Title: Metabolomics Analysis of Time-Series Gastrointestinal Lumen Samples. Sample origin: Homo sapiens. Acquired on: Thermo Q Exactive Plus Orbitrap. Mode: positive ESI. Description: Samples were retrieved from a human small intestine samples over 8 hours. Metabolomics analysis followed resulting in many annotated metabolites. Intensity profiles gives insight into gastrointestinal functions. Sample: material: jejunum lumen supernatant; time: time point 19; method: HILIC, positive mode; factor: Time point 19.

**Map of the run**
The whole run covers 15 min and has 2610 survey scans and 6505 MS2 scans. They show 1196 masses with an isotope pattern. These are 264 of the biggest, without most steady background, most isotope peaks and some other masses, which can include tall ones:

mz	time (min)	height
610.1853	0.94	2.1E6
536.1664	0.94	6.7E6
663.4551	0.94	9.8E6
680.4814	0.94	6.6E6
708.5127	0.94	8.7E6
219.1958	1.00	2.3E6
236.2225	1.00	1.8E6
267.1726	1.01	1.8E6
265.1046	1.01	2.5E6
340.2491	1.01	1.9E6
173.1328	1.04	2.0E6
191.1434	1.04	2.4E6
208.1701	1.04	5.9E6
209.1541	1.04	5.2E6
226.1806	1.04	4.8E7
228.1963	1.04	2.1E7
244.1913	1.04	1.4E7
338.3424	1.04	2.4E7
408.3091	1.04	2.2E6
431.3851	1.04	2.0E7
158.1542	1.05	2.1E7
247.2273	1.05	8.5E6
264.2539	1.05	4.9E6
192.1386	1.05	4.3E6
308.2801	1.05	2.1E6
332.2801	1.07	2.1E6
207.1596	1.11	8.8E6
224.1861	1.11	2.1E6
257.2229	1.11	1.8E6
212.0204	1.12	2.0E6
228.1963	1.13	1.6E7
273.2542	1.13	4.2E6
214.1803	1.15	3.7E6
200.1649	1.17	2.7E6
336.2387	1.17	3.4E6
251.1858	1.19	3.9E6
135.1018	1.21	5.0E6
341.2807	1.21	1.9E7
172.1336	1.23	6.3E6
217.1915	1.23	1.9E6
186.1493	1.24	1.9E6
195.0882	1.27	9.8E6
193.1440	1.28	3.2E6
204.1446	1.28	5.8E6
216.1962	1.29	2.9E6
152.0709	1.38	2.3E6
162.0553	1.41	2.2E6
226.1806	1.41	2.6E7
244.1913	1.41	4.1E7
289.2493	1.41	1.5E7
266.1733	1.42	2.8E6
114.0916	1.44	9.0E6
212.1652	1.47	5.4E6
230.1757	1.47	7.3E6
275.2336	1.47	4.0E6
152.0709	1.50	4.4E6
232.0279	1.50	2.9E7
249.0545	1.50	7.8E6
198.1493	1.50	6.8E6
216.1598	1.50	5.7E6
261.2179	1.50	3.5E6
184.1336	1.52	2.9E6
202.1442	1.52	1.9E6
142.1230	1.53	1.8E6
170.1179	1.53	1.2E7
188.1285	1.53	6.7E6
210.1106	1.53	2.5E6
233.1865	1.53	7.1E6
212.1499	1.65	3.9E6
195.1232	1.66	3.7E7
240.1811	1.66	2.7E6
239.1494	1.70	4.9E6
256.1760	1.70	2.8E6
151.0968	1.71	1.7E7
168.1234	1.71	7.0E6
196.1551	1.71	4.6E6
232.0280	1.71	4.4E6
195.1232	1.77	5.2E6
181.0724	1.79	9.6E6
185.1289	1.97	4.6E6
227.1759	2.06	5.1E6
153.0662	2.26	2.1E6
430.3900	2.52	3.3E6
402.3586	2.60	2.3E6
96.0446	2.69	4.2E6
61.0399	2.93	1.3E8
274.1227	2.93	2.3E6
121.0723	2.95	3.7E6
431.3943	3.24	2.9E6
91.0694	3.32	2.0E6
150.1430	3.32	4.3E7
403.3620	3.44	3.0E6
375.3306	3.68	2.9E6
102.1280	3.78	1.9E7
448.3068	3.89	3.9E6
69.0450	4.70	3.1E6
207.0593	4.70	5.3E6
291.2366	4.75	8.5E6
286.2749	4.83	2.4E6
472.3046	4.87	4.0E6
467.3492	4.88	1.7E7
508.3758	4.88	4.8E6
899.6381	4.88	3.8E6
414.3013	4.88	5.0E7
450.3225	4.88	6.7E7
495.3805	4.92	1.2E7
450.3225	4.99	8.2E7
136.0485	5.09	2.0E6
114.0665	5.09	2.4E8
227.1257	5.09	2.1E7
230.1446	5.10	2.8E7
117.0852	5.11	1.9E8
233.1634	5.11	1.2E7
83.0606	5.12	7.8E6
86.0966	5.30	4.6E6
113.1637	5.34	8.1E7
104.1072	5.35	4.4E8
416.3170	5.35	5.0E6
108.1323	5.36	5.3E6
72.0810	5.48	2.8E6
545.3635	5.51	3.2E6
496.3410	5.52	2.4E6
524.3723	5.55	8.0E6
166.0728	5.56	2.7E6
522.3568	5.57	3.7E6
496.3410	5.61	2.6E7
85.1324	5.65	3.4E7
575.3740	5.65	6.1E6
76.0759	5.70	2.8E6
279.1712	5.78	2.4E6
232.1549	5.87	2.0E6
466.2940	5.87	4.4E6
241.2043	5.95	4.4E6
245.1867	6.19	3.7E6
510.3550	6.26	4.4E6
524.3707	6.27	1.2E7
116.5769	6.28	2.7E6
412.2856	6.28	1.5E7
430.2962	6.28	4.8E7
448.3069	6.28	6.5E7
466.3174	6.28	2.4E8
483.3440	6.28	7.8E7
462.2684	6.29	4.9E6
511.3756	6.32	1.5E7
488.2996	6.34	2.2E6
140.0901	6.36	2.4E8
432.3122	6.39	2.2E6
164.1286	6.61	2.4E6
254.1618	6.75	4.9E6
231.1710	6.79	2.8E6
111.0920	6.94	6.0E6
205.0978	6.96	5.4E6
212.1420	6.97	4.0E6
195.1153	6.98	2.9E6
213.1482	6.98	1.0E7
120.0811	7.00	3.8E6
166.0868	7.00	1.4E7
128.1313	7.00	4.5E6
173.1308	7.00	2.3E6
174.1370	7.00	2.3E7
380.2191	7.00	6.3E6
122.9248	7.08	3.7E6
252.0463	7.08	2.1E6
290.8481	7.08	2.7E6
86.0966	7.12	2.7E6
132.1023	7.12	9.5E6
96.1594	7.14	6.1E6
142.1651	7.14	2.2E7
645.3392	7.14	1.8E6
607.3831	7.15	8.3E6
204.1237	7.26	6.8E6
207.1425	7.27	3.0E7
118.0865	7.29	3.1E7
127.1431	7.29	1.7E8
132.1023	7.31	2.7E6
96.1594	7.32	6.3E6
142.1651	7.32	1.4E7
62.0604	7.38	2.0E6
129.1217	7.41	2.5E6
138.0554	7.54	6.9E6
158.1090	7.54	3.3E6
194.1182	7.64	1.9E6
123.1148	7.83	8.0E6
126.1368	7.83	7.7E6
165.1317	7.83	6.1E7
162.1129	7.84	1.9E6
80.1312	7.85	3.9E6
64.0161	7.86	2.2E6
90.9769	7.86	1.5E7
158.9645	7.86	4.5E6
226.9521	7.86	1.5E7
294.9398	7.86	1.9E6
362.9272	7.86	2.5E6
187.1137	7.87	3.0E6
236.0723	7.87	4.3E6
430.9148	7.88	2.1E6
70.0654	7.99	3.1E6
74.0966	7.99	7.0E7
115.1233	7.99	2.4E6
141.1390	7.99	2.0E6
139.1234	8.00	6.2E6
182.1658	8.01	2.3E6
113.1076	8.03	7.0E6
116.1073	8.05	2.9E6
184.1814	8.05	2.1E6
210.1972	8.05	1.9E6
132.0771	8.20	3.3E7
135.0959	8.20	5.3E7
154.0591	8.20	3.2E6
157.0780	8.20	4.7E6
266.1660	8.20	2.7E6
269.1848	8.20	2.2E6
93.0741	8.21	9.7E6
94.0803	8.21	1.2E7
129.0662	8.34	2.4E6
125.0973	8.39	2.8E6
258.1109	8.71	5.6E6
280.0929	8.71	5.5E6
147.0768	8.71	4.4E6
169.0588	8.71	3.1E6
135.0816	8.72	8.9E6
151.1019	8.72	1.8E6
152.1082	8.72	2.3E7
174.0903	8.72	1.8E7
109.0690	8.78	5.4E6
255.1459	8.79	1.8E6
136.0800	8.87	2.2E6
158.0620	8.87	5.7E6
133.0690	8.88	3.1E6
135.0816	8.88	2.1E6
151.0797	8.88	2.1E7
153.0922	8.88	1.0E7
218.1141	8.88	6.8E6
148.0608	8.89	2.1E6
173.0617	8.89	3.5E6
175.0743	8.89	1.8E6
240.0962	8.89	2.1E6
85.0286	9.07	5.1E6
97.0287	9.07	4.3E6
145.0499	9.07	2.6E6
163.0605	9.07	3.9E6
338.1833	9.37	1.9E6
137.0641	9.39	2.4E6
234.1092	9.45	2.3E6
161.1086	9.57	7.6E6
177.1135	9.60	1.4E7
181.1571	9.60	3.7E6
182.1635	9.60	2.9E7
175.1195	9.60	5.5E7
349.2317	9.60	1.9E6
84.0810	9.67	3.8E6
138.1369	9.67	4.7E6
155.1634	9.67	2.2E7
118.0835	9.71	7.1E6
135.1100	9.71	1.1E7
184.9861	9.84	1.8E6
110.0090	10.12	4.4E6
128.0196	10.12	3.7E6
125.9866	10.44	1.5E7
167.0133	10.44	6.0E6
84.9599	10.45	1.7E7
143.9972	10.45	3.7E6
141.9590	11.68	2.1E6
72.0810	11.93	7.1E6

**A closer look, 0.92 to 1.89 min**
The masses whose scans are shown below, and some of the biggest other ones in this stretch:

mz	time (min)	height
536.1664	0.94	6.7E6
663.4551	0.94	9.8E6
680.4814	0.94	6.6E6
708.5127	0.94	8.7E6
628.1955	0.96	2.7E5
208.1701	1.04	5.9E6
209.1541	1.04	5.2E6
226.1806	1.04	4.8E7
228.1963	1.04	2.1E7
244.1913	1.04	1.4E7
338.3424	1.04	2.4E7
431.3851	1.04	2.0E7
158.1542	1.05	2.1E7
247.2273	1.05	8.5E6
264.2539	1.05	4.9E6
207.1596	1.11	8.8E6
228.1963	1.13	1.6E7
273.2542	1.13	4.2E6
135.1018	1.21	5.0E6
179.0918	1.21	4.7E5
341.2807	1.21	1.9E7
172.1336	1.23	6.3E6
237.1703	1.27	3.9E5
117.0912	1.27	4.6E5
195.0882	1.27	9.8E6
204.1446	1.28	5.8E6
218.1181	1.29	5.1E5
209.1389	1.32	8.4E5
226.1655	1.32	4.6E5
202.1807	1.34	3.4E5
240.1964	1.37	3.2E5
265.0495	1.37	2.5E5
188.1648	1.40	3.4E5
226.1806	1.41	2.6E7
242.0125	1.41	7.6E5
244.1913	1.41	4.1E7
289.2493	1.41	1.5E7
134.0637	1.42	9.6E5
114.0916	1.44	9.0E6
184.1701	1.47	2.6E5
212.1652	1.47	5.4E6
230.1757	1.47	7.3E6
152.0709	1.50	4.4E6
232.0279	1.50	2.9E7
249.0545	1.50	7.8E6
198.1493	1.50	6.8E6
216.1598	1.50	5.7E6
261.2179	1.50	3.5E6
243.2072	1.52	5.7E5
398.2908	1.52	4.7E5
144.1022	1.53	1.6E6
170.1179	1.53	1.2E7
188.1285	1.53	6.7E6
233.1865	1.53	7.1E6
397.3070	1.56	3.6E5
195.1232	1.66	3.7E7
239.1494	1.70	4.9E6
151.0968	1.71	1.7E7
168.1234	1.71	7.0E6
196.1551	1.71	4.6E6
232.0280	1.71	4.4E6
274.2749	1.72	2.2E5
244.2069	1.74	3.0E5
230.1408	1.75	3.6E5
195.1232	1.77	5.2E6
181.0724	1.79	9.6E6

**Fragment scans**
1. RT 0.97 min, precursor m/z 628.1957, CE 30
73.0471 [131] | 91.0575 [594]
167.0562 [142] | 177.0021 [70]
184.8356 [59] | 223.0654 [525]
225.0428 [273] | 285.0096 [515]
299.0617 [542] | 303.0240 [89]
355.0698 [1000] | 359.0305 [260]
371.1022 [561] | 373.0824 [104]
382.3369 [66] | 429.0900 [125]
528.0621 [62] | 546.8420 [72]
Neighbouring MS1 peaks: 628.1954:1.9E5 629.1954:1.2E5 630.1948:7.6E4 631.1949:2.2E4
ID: Reads as siloxane background ion. Confidence 0.95.

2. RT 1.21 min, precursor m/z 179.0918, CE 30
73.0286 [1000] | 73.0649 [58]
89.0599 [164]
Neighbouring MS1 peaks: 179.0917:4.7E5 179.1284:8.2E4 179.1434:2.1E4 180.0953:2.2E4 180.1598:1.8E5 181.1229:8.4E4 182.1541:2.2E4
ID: C7H15O5+; most likely C7H14O5 as [M+H]+. No structure assigned. Confidence 0.74.
Fragment ions:
- 89.0599 C4H9O2+ (C3H6O3 lost)
- 73.0649 C4H9O+
- 73.0286 C3H5O2+
Candidates for C7H14O5 [M+H]+, with the chance of each:
- 0.12 2-[2-(2-hydroxyethoxy)ethoxy]ethyl formate, O=COCCOCCOCCO
- 0.88 none of these

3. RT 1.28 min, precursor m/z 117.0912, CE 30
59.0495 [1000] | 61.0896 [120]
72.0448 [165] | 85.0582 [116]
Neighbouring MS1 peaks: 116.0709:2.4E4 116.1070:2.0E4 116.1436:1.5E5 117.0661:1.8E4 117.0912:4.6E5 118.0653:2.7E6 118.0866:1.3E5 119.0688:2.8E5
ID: The ion is C6H13O2+. Confidence 1.00.
Fragment ions:
- 59.0495 C3H7O+ (C3H6O lost)

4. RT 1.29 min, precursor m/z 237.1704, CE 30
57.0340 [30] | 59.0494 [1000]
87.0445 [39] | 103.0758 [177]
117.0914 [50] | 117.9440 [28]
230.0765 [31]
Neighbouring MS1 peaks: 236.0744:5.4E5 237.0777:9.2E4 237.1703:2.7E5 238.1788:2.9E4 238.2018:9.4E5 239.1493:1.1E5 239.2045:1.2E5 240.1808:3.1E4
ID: C11H25O5+; most likely C11H24O5 as [M+H]+. No structure assigned. Confidence 0.99. Class: Organooxygen compounds.
Fragment ions:
- 117.0914 C6H13O2+
- 103.0758 C5H11O2+
- 59.0494 C3H7O+

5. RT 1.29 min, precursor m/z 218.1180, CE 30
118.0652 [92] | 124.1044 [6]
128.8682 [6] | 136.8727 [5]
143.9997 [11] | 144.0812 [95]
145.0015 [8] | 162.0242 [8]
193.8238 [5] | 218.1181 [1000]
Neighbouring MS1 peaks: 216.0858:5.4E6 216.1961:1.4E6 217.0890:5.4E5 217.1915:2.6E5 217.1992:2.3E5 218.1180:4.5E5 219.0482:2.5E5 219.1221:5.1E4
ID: The ion is C13H16NO2+. Confidence 0.93.
Fragment ions:
- 218.1181 C13H16NO2+ (precursor)
- 144.0812 C10H10N+ (C3H6O2 lost)
- 118.0652 C8H8N+

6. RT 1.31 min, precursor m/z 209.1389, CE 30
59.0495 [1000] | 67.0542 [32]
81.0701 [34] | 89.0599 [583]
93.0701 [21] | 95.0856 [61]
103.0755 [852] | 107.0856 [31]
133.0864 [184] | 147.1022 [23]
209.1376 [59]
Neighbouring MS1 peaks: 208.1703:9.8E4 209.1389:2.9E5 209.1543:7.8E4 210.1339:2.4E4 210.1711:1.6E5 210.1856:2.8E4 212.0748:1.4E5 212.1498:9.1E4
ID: The ion is C9H21O5+. Confidence 1.00. Class: Organooxygen compounds.
Fragment ions:
- 209.1376 C9H21O5+ (precursor)
- 133.0864 C6H13O3+ (C3H8O2 lost)
- 103.0755 C5H11O2+
- 95.0856 C7H11+
- 89.0599 C4H9O2+
- 59.0495 C3H7O+

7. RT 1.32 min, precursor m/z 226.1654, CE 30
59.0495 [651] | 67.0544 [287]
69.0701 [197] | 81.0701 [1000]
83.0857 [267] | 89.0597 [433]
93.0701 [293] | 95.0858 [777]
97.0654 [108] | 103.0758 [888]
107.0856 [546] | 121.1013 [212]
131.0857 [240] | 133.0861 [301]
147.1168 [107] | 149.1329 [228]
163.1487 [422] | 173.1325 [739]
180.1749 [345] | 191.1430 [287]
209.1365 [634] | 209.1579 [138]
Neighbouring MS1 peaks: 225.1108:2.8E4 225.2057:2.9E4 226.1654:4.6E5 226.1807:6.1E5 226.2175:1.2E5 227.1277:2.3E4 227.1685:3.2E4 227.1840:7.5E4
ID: The ion is C9H24NO5+. This ion alone may not settle the call. Confidence 0.98.
Fragment ions:
- 133.0861 C6H13O3+
- 107.0856 C8H11+
- 103.0758 C5H11O2+
- 97.0654 C6H9O+
- 95.0858 C7H11+
- 93.0701 C7H9+
- 89.0597 C4H9O2+
- 83.0857 C6H11+
- 81.0701 C6H9+
- 69.0701 C5H9+
- 67.0544 C5H7+
- 59.0495 C3H7O+

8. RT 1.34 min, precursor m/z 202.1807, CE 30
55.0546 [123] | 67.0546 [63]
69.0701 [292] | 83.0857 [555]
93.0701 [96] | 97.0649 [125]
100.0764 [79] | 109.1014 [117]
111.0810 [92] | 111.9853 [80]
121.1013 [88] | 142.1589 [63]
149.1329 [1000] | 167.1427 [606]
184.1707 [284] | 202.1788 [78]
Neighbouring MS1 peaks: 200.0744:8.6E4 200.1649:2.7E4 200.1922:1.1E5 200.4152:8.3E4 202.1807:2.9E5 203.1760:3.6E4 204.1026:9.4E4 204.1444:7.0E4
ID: C11H24NO2+; most likely C11H23NO2 as [M+H]+. No structure assigned. Confidence 0.78.
Fragment ions:
- 202.1788 C11H24NO2+ (precursor)
- 184.1707 C11H22NO+ (H2O lost)
- 167.1427 C11H19O+ (H2O + NH3 lost)
- 149.1329 C11H17+ (2 H2O + NH3 lost)
- 142.1589 C9H20N+ (C2H4O2 lost)
- 121.1013 C9H13+
- 111.0810 C7H11O+
- 109.1014 C8H13+
- 100.0764 C5H10NO+
- 97.0649 C6H9O+
- 93.0701 C7H9+
- 83.0857 C6H11+
- 69.0701 C5H9+
- 67.0546 C5H7+
- 55.0546 C4H7+
Candidates for C11H23NO2 [M+H]+, with the chance of each:
- 0.12 11-hydroxyundecanamide, NC(=O)CCCCCCCCCCO
- 0.11 3-hydroxyundecanamide, CCCCCCCCC(O)CC(N)=O
- 0.05 11-aminoundecanoicacid, NCCCCCCCCCCC(=O)O
- 0.72 none of these

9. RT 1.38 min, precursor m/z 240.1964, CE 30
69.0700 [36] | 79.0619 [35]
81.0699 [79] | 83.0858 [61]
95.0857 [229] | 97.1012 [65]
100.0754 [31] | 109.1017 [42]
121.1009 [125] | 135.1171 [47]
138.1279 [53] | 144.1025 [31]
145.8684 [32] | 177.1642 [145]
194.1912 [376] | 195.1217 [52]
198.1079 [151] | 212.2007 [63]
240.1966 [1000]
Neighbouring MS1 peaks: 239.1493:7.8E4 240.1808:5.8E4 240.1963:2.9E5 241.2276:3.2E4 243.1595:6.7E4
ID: The ion is C14H26NO2+. Confidence 0.99.
Fragment ions:
- 240.1966 C14H26NO2+ (precursor)
- 212.2007 C13H26NO+ (CO lost)
- 194.1912 C13H24N+ (CH2O2 lost)
- 177.1642 C13H21+ (CH5NO2 lost)
- 144.1025 C7H14NO2+ (C7H12 lost)
- 138.1279 C9H16N+
- 135.1171 C10H15+
- 121.1009 C9H13+
- 109.1017 C8H13+
- 100.0754 C5H10NO+
- 97.1012 C7H13+
- 95.0857 C7H11+
- 83.0858 C6H11+
- 81.0699 C6H9+
- 69.0700 C5H9+

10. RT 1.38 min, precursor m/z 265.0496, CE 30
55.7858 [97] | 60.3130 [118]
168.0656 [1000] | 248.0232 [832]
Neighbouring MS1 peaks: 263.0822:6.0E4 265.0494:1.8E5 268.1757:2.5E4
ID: C8H13N2O6S+; most likely C8H9NO6S as [M+NH4]+. No structure assigned. Confidence 1.00. Class: Organic sulfuric acids and derivatives.
Fragment ions:
- 248.0232 C8H10NO6S+ (NH3 lost)
- 168.0656 C8H10NO3+ (H3NO3S lost)
Candidates for C8H9NO6S [M+NH4]+, with the chance of each:
- 0.17 (5-acetamido-2-hydroxyphenyl) hydrogen sulfate, CC(=O)Nc1ccc(O)c(OS(=O)(=O)O)c1
- 0.11 CC(=O)Nc1ccc(OS(=O)(=O)O)c(O)c1 (in silico)
- 0.05 4-(acetylamino)-3-hydroxyphenyl hydrogen sulfate, CC(=O)Nc1ccc(OS(=O)(=O)O)cc1O
- 0.67 none of these

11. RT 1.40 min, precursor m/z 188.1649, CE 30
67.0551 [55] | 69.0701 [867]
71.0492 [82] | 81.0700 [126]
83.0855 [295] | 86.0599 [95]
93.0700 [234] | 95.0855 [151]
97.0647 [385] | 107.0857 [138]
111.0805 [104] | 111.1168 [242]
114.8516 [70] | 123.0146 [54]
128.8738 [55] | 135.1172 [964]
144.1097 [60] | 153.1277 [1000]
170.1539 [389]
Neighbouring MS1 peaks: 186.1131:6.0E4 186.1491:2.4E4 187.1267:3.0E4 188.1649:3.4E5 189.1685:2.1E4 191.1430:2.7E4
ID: The ion is C10H22NO2+. Confidence 1.00.
Fragment ions:
- 170.1539 C10H20NO+ (H2O lost)
- 153.1277 C10H17O+ (H2O + NH3 lost)
- 135.1172 C10H15+ (2 H2O + NH3 lost)
- 111.1168 C8H15+ (C2H7NO2 lost)
- 111.0805 C7H11O+
- 107.0857 C8H11+
- 97.0647 C6H9O+
- 95.0855 C7H11+
- 93.0700 C7H9+
- 83.0855 C6H11+
- 81.0700 C6H9+
- 71.0492 C4H7O+
- 69.0701 C5H9+
- 67.0551 C5H7+

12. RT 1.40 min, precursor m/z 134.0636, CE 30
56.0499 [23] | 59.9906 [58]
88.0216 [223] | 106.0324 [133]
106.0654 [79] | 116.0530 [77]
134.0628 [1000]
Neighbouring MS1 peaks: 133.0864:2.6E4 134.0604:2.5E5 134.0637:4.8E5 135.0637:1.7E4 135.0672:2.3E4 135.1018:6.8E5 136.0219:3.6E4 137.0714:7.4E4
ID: C5H12NOS+; most likely C5H11NOS as [M+H]+. No structure assigned. Confidence 0.96.
Fragment ions:
- 134.0628 C5H12NOS+ (precursor)
- 116.0530 C5H10NS+ (H2O lost)
- 106.0324 C3H8NOS+ (C2H4 lost)
- 88.0216 C3H6NS+ (C2H6O lost)
- 59.9906 CH2NS+ (C4H10O lost)
- 56.0499 C3H6N+ (C2H6OS lost)

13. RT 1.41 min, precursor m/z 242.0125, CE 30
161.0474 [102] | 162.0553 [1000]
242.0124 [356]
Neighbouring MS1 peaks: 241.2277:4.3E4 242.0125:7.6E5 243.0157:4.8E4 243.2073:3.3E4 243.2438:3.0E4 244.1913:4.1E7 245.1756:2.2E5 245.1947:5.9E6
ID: C9H8NO5S+; most likely C9H7NO5S as [M+H]+. No structure assigned. Confidence 0.99.
Fragment ions:
- 242.0124 C9H8NO5S+ (precursor)
- 162.0553 C9H8NO2+ (SO3 lost)
- 161.0474 C9H7NO2+•
Candidates for C9H7NO5S [M+H]+, with the chance of each:
- 0.12 (8-hydroxyquinolin-5-yl) hydrogen sulfate, O=S(=O)(O)Oc1ccc(O)c2ncccc12
- 0.88 none of these

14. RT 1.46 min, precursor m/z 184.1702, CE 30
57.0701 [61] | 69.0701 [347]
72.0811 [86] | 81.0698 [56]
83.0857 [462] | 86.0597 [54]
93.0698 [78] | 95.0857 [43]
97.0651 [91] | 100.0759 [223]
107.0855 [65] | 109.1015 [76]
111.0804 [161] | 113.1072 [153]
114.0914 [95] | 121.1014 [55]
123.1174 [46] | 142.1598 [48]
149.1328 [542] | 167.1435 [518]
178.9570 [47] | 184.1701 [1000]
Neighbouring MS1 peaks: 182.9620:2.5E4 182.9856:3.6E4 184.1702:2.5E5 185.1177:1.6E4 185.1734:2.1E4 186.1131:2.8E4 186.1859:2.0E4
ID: The ion is C11H22NO+. Confidence 1.00.
Fragment ions:
- 184.1701 C11H22NO+ (precursor)
- 167.1435 C11H19O+ (NH3 lost)
- 149.1328 C11H17+ (H2O + NH3 lost)
- 142.1598 C9H20N+ (C2H2O lost)
- 123.1174 C9H15+ (C2H7NO lost)
- 121.1014 C9H13+
- 114.0914 C6H12NO+ (C5H10 lost)
- 111.0804 C7H11O+ (C4H11N lost)
- 109.1015 C8H13+ (C3H9NO lost)
- 107.0855 C8H11+
- 100.0759 C5H10NO+ (C6H12 lost)
- 97.0651 C6H9O+ (C5H13N lost)
- 95.0857 C7H11+ (C4H11NO lost)
- 93.0698 C7H9+
- 86.0597 C4H8NO+ (C7H14 lost)
- 83.0857 C6H11+
- 81.0698 C6H9+
- 72.0811 C4H10N+
- 69.0701 C5H9+
- 57.0701 C4H9+
Candidates for C11H23NO2 [M+H-H2O]+, with the chance of each:
- 0.28 3-hydroxyundecanamide, CCCCCCCCC(O)CC(N)=O
- 0.04 5-hydroxyundecanamide, CCCCCCC(O)CCCC(N)=O
- 0.68 none of these

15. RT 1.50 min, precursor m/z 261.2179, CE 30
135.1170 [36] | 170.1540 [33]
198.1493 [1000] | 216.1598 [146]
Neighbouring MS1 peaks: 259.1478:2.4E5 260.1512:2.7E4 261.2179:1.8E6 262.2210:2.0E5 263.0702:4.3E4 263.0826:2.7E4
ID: The ion is C13H29N2O3+. Confidence 0.98.
Fragment ions:
- 216.1598 C11H22NO3+ (C2H7N lost)
- 198.1493 C11H20NO2+

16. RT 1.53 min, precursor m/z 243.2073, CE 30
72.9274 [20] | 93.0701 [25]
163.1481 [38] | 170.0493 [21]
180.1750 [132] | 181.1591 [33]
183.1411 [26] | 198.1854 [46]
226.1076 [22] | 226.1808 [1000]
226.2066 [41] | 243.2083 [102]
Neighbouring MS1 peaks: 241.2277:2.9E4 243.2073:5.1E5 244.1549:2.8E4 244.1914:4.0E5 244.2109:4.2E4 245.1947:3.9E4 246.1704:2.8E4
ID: C13H27N2O2+; most likely C13H26N2O2 as [M+H]+. No structure assigned. Confidence 0.86. Class: Fatty Acyls.
Fragment ions:
- 243.2083 C13H27N2O2+ (precursor)
- 226.1808 C13H24NO2+ (NH3 lost)
- 198.1854 C12H24NO+ (CH3NO lost)
- 180.1750 C12H22N+ (CH5NO2 lost)
Candidates for C13H26N2O2 [M+H]+, with the chance of each:
- 0.39 tridecanediamide, NC(=O)CCCCCCCCCCCC(N)=O
- 0.61 none of these

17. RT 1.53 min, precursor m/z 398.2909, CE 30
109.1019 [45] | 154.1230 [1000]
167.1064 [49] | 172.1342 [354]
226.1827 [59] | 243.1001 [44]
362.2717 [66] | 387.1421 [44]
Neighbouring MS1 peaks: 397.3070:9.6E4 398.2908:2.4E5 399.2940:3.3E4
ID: C22H40NO5+; most likely C22H39NO5 as [M+H]+. No structure assigned. Confidence 0.97. Class: Fatty Acyls.
Fragment ions:
- 172.1342 C9H18NO2+
- 167.1064 C10H15O2+
- 154.1230 C9H16NO+
- 109.1019 C8H13+
Candidates for C22H39NO5 [M+H]+, with the chance of each:
- 0.10 O=C(O)CCCCCCCCCCCC(=O)NCC1(CC(=O)O)CCCCC1 (in silico)
- 0.90 none of these

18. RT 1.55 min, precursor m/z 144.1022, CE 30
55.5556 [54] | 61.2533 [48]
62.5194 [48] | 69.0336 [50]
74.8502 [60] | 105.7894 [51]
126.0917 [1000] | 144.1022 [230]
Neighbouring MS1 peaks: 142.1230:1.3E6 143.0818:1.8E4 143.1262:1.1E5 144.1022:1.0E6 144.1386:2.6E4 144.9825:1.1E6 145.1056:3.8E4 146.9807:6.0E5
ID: The ion is C7H14NO2+. Confidence 0.99.
Fragment ions:
- 144.1022 C7H14NO2+ (precursor)
- 126.0917 C7H12NO+ (H2O lost)
- 69.0336 C4H5O+ (C3H9NO lost)

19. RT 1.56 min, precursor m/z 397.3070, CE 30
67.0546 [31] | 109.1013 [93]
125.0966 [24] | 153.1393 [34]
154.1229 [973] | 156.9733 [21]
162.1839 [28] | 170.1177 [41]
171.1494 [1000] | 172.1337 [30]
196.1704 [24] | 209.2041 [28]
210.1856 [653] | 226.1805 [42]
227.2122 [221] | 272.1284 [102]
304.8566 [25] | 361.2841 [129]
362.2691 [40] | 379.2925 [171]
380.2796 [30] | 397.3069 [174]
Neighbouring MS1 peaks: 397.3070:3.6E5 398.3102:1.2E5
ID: The ion is C22H41N2O4+. Confidence 0.97.
Fragment ions:
- 397.3069 C22H41N2O4+ (precursor)
- 227.2122 C13H27N2O+
- 226.1805 C13H24NO2+
- 210.1856 C13H24NO+
- 171.1494 C9H19N2O+
- 170.1177 C9H16NO2+
- 154.1229 C9H16NO+
- 109.1013 C8H13+

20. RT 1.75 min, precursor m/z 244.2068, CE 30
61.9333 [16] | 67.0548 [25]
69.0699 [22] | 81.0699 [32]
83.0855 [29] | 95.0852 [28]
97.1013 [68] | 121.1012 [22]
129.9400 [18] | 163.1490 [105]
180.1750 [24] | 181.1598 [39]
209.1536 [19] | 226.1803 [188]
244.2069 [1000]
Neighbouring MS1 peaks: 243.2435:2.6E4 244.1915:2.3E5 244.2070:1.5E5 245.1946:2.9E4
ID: Best ion formula, uncertain: C17H26N+. Confidence 0.58. The spectrum may be mixed.
Fragment ions:
- 244.2069 C17H26N+ (precursor)
- 180.1750 C12H22N+ (C5H4 lost)
- 163.1490 C12H19+ (C5H7N lost)
- 121.1012 C9H13+
- 97.1013 C7H13+
- 95.0852 C7H11+
- 83.0855 C6H11+
- 81.0699 C6H9+
- 69.0699 C5H9+
- 67.0548 C5H7+

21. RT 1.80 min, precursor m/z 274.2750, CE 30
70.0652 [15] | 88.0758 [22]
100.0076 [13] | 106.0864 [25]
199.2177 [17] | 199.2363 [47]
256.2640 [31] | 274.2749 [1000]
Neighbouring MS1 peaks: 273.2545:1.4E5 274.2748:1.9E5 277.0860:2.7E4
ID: C16H36NO2+; most likely C16H35NO2 as [M+H]+. No structure assigned. Confidence 0.95.
Fragment ions:
- 274.2749 C16H36NO2+ (precursor)
- 256.2640 C16H34NO+ (H2O lost)
- 106.0864 C4H12NO2+
- 88.0758 C4H10NO+
- 70.0652 C4H8N+
Candidates, with the chance of each:
- 0.49 Lauryldiethanolamine, CCCCCCCCCCCCN(CCO)CCO as [M+H]+
- 0.13 Palmitic acid, CCCCCCCCCCCCCCCC(=O)O as [M+NH4]+
- 0.38 none of these

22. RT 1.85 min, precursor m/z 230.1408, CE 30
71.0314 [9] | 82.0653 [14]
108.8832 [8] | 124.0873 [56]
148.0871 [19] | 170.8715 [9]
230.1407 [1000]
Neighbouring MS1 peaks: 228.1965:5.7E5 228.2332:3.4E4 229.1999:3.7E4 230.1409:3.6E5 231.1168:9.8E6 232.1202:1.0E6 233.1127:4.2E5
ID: The ion is C12H16N5+. Confidence 0.94.
Fragment ions:
- 230.1407 C12H16N5+ (precursor)
- 148.0871 C8H10N3+ (C4H6N2 lost)
- 124.0873 C6H10N3+
- 82.0653 C5H8N+

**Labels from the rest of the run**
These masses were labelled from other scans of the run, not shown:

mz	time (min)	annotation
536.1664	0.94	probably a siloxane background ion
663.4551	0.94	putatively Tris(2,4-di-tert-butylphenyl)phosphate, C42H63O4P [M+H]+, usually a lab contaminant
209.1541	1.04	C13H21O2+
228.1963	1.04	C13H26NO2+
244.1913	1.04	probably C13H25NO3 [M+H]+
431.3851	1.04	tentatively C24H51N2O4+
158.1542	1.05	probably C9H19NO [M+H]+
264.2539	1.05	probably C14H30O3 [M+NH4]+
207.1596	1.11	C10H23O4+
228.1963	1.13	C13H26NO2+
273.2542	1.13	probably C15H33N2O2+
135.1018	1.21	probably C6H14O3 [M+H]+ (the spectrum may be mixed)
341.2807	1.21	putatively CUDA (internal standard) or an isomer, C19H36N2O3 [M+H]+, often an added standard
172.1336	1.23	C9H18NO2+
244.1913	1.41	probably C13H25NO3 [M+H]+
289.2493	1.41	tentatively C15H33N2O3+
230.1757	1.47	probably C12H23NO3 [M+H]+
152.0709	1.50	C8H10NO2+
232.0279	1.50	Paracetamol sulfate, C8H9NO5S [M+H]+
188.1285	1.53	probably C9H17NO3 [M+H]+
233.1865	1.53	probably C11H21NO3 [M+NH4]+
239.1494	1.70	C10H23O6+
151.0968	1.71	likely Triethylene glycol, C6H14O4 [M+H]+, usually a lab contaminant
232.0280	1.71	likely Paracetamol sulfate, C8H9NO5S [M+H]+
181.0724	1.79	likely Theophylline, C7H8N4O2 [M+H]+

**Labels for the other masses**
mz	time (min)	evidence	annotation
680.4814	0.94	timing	probably [M+NH4]+ of the molecule that gives 663.4551 (putatively Tris(2,4-di-tert-butylphenyl)phosphate), usually a lab contaminant
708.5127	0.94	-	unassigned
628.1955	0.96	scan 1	probably a siloxane background ion
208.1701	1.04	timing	probably [M+H-2H2O]+ of the molecule that gives 244.1913 (C13H25NO3)
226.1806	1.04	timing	probably [M+H-H2O]+ of the molecule that gives 244.1913 (C13H25NO3)
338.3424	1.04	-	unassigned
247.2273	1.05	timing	probably [M+H]+ of the molecule that gives 264.2539 (C14H30O3)
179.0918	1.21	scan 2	probably C7H14O5 [M+H]+
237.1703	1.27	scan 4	probably C11H24O5 [M+H]+
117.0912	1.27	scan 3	C6H13O2+
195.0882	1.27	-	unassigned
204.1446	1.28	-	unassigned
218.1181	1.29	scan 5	C13H16NO2+
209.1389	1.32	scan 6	C9H21O5+
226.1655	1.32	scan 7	probably C9H24NO5+
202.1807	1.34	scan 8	probably C11H23NO2 [M+H]+
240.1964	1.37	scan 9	C14H26NO2+
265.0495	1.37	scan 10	probably C8H9NO6S [M+NH4]+
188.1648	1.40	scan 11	C10H22NO2+
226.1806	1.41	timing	probably [M+H-H2O]+ of the molecule that gives 244.1913 (C13H25NO3)
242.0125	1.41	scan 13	probably C9H7NO5S [M+H]+
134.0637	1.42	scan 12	probably C5H11NOS [M+H]+
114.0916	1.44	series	likely a PEG-type polymer or detergent, in a series 44.026 Da apart in neutral mass
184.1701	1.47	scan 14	C11H22NO+
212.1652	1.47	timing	probably [M+H-H2O]+ of the molecule that gives 230.1757 (C12H23NO3)
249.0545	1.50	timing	probably [M+NH4]+ of the molecule that gives 232.0279 (Paracetamol sulfate)
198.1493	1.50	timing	probably an in-source fragment of the molecule that gives 261.2179 (C13H29N2O3+)
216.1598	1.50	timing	probably an in-source fragment of the molecule that gives 261.2179 (C13H29N2O3+)
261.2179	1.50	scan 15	C13H29N2O3+
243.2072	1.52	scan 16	probably C13H26N2O2 [M+H]+
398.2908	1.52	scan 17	probably C22H39NO5 [M+H]+
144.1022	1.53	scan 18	C7H14NO2+
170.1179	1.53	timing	probably [M+H-H2O]+ of the molecule that gives 188.1285 (C9H17NO3)
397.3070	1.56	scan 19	C22H41N2O4+
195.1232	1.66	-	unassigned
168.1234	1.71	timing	probably [M+NH4]+ of the molecule that gives 151.0968 (likely Triethylene glycol), usually a lab contaminant
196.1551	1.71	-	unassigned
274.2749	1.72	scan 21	probably C16H35NO2 [M+H]+
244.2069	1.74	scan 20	tentatively C17H26N+ (the spectrum may be mixed)
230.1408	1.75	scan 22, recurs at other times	C12H16N5+ (perhaps background, or a peak's tail)
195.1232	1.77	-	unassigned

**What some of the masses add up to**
- At 0.94 min, 2 masses probably come from one molecule, putatively Tris(2,4-di-tert-butylphenyl)phosphate (C42H63O4P), usually a lab contaminant: 663.4551 [M+H]+ and 680.4814 [M+NH4]+.
- At 1.04 min, 3 masses probably come from one molecule, C13H25NO3: 244.1913 [M+H]+, 226.1806 [M+H-H2O]+ and 208.1701 [M+H-2H2O]+.
- At 1.05 min, 2 masses probably come from one molecule, C14H30O3: 264.2539 [M+NH4]+ and 247.2273 [M+H]+.
- At 1.41 min, 2 masses probably come from one molecule, C13H25NO3: 244.1913 [M+H]+ and 226.1806 [M+H-H2O]+.
- At 1.47 min, 2 masses probably come from one molecule, C12H23NO3: 230.1757 [M+H]+ and 212.1652 [M+H-H2O]+.
- At 1.50 min, 2 masses probably come from one molecule, Paracetamol sulfate (C8H9NO5S): 232.0279 [M+H]+ and 249.0545 [M+NH4]+.
- At 1.53 min, 2 masses probably come from one molecule, C9H17NO3: 188.1285 [M+H]+ and 170.1179 [M+H-H2O]+.
- At 1.71 min, 2 masses probably come from one molecule, likely Triethylene glycol (C6H14O4), usually a lab contaminant: 151.0968 [M+H]+ and 168.1234 [M+NH4]+.